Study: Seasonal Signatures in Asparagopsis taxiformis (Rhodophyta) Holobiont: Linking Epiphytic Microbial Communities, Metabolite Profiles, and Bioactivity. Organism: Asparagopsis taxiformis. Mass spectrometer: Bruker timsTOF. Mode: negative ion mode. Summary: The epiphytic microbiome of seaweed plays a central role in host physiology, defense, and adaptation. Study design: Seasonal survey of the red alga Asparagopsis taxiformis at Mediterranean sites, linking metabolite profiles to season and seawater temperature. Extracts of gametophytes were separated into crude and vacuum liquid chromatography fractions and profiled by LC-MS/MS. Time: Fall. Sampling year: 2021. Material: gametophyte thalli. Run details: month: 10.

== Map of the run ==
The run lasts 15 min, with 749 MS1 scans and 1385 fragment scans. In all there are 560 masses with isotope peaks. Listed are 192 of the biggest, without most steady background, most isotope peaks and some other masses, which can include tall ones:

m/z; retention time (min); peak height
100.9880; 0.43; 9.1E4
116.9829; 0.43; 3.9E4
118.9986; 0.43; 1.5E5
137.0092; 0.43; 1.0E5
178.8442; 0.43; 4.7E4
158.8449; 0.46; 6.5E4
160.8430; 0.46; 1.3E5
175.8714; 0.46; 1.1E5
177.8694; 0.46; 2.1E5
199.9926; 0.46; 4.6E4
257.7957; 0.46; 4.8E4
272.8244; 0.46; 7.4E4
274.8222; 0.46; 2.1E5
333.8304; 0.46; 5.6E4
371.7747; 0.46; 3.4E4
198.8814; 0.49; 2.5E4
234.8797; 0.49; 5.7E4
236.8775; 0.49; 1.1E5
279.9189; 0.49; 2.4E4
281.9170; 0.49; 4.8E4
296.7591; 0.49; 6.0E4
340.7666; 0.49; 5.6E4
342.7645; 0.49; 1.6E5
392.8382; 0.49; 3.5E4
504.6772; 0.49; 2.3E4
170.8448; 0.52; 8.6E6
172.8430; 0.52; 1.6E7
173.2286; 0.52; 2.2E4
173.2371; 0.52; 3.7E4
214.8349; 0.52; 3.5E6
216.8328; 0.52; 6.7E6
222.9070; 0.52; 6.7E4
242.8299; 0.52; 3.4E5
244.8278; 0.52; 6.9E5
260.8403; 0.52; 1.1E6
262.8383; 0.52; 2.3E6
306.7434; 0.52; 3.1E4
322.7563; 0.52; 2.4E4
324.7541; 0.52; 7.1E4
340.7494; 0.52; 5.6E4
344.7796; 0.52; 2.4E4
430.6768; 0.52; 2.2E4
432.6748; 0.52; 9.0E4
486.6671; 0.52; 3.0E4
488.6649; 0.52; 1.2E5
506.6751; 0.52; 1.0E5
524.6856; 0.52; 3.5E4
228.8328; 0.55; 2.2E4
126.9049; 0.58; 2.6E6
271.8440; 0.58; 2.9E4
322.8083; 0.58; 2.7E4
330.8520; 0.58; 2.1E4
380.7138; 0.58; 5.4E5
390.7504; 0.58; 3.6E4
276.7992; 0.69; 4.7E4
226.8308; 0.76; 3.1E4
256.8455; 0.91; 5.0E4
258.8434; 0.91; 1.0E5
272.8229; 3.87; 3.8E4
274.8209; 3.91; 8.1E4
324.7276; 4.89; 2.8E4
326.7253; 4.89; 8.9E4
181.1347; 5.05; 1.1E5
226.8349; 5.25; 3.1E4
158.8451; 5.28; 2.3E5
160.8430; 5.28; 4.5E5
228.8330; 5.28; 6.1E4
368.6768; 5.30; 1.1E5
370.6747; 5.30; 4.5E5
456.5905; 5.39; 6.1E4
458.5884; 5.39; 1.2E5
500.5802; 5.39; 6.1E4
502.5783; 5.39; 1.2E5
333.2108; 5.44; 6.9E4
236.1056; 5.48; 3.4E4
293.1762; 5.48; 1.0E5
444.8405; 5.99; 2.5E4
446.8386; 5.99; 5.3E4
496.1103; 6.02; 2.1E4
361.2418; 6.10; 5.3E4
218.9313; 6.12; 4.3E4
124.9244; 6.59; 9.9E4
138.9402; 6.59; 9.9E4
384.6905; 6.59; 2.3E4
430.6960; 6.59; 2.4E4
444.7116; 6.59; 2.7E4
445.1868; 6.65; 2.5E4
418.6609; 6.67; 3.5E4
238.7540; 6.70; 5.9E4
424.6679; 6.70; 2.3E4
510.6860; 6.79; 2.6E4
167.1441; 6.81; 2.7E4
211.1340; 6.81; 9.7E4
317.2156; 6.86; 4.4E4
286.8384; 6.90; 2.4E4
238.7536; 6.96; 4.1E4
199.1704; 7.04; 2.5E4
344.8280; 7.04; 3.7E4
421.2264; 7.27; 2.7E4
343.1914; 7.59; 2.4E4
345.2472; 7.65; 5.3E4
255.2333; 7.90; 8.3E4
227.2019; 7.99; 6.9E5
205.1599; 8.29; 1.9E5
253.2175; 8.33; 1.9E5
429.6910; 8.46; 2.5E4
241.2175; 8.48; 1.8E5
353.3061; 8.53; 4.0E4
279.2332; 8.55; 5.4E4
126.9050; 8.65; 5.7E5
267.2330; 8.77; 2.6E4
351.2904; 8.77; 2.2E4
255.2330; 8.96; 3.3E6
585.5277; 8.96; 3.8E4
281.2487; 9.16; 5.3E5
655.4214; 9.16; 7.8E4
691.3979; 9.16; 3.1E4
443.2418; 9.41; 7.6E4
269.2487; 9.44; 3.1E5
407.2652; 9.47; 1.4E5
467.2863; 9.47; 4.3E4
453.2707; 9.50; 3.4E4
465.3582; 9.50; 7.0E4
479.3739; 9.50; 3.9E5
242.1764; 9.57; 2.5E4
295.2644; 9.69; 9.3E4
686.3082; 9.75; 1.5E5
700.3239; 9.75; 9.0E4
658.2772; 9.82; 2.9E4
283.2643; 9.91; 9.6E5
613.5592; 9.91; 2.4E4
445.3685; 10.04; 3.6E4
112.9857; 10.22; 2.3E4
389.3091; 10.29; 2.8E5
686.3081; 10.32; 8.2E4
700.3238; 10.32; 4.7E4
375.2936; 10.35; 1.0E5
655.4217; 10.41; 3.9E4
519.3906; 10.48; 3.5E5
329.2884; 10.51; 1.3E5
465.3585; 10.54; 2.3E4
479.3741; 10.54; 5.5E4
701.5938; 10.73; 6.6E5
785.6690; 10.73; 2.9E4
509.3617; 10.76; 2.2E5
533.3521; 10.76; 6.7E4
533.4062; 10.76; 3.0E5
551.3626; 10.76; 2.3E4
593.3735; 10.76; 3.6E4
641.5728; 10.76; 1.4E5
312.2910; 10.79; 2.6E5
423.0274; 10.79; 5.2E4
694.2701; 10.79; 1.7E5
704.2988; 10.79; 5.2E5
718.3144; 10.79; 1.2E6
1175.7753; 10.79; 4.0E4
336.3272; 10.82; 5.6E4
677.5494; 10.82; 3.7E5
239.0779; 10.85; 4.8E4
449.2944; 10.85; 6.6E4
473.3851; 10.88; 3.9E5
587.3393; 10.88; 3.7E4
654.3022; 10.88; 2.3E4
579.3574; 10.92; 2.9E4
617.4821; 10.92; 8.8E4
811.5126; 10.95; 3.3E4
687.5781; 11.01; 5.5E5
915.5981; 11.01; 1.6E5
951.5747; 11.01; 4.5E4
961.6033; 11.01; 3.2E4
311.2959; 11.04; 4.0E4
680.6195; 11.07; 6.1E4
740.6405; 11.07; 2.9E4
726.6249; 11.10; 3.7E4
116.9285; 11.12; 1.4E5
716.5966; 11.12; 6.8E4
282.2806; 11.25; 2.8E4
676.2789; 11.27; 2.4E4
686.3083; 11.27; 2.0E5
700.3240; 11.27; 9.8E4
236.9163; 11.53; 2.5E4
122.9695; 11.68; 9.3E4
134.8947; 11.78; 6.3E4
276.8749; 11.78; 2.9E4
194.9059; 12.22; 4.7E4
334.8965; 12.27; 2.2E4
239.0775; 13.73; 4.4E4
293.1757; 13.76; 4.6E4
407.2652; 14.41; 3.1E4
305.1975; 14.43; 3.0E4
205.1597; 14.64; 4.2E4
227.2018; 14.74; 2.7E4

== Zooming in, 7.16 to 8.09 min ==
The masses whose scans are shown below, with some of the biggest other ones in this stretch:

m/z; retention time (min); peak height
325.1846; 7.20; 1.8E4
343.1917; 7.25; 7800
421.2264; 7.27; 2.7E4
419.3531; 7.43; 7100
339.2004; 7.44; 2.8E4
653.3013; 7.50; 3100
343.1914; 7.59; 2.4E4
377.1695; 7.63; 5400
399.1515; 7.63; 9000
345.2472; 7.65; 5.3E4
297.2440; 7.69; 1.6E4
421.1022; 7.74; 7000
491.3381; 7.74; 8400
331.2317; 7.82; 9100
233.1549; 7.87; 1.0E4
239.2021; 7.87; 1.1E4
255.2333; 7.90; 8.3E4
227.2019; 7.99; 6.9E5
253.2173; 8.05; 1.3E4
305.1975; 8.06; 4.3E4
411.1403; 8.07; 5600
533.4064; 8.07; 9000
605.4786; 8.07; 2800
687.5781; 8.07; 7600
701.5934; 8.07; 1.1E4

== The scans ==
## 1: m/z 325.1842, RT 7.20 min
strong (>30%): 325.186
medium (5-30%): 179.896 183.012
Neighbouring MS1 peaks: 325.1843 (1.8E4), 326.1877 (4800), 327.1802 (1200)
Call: C18H29O3S-; most likely C18H30O3S as [M-H]-. No structure assigned. Likely class: Benzene and substituted derivatives. This scan alone may not settle the call.
Chance of each structure for C18H30O3S [M-H]-:
4-dodecan-3-ylbenzenesulfonic acid, CCCCCCCCCC(CC)c1ccc(S(=O)(=O)O)cc1 17%
4-dodecan-2-ylbenzenesulfonic acid, CCCCCCCCCCC(C)c1ccc(S(=O)(=O)O)cc1 7%
Dodecylbenzenesulfonic acid, CCCCCCCCCCCCc1ccc(S(=O)(=O)O)cc1 5%
not listed 71%

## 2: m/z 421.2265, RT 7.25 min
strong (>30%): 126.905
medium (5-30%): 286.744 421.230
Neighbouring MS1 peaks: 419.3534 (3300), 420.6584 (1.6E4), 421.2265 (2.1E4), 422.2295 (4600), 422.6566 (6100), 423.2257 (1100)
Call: Ion formula probably C20H37O7S-. This scan alone may not settle the call. Much of the strong signal is not assigned to this ion.

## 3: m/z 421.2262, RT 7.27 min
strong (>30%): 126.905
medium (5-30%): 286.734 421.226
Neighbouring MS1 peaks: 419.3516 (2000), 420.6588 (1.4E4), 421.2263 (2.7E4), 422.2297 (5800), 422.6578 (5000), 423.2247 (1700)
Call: Ion formula probably C20H37O7S-. This scan alone may not settle the call. Much of the strong signal is not assigned to this ion.

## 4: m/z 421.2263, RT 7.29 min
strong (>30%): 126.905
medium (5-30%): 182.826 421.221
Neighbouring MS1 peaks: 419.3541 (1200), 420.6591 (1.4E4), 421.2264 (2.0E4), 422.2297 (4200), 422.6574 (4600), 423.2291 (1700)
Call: Ion formula probably C20H37O7S-. This scan alone may not settle the call. Much of the strong signal is not assigned to this ion.

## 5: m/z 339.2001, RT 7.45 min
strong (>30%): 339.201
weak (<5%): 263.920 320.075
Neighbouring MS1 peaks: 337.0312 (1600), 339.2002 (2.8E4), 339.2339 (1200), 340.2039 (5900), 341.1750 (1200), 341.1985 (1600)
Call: Ion formula C19H31O3S-; adduct and structure open. This scan alone may not settle the call.

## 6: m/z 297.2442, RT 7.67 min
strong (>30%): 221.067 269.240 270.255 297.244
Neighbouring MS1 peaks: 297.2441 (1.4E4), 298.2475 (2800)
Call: Ion formula probably C18H33O3-. Much of the strong signal is not assigned to this ion.

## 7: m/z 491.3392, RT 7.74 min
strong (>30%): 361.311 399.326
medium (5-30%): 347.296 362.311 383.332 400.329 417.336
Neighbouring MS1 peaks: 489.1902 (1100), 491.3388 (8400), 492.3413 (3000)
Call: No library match. Candidate ion formulas, none certain: C30H43N4O2-, score 0.13.

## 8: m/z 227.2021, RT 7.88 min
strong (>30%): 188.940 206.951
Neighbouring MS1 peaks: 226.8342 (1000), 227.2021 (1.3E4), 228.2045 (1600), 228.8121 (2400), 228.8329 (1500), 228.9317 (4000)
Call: Ion formula probably C14H27O2-. Much of the strong signal is not assigned to this ion.

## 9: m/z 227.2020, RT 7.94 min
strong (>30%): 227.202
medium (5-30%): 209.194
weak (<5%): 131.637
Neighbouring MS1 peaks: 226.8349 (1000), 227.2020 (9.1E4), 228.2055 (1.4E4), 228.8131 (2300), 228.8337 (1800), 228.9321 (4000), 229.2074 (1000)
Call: Ion formula C14H27O2-; adduct and structure open. This scan alone may not settle the call.

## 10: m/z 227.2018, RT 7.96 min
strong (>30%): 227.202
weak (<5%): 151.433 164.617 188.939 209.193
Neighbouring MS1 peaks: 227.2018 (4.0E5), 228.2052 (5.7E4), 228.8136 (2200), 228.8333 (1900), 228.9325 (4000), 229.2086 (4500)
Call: Ion formula C14H27O2-; adduct and structure open. This scan alone may not settle the call.

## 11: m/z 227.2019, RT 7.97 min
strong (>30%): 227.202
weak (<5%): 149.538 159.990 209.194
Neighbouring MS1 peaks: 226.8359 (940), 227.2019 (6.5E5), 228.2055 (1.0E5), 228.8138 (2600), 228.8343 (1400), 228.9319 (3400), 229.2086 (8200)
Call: Ion formula C14H27O2-; adduct and structure open. This scan alone may not settle the call.

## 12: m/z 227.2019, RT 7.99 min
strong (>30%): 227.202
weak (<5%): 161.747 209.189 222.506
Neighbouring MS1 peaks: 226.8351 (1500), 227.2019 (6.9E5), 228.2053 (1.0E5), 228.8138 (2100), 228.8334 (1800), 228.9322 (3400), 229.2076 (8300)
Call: Ion formula C14H27O2-; adduct and structure open. This scan alone may not settle the call.

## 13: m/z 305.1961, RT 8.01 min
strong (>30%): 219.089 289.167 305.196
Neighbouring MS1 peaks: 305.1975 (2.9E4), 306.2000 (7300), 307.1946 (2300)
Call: Ion formula probably C15H29O6-. This scan alone may not settle the call.

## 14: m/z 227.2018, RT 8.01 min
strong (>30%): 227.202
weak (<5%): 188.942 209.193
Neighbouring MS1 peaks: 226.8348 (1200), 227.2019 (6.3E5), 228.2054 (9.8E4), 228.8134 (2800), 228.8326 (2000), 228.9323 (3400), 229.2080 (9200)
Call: Ion formula C14H27O2-; adduct and structure open. This scan alone may not settle the call.

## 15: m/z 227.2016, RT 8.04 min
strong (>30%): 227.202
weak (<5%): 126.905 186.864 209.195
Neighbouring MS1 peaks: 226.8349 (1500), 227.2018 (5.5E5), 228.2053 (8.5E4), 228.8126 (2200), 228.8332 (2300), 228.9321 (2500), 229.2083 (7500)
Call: C14H27O2-; most likely C14H28O2 as [M-H]-. No structure assigned.

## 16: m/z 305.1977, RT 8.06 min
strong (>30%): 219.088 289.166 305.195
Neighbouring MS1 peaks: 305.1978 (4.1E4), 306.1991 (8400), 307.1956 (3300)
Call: Ion formula probably C15H29O6-. This scan alone may not settle the call.

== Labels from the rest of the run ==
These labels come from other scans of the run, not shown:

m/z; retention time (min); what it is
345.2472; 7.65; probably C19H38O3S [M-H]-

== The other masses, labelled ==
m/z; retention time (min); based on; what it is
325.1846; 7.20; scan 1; probably C18H30O3S [M-H]-
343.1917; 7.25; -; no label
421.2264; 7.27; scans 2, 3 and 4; tentatively C20H37O7S- (the spectrum may be mixed)
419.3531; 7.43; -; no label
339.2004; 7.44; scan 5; probably C19H31O3S-
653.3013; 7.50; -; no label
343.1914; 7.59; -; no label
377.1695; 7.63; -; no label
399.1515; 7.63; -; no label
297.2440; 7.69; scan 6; tentatively C18H33O3- (the spectrum may be mixed)
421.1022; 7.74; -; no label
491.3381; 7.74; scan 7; no label
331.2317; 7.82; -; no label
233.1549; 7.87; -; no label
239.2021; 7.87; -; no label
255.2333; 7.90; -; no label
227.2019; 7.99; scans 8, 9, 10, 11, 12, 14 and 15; probably C14H28O2 [M-H]-
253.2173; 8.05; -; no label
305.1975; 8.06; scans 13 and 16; tentatively C15H29O6-
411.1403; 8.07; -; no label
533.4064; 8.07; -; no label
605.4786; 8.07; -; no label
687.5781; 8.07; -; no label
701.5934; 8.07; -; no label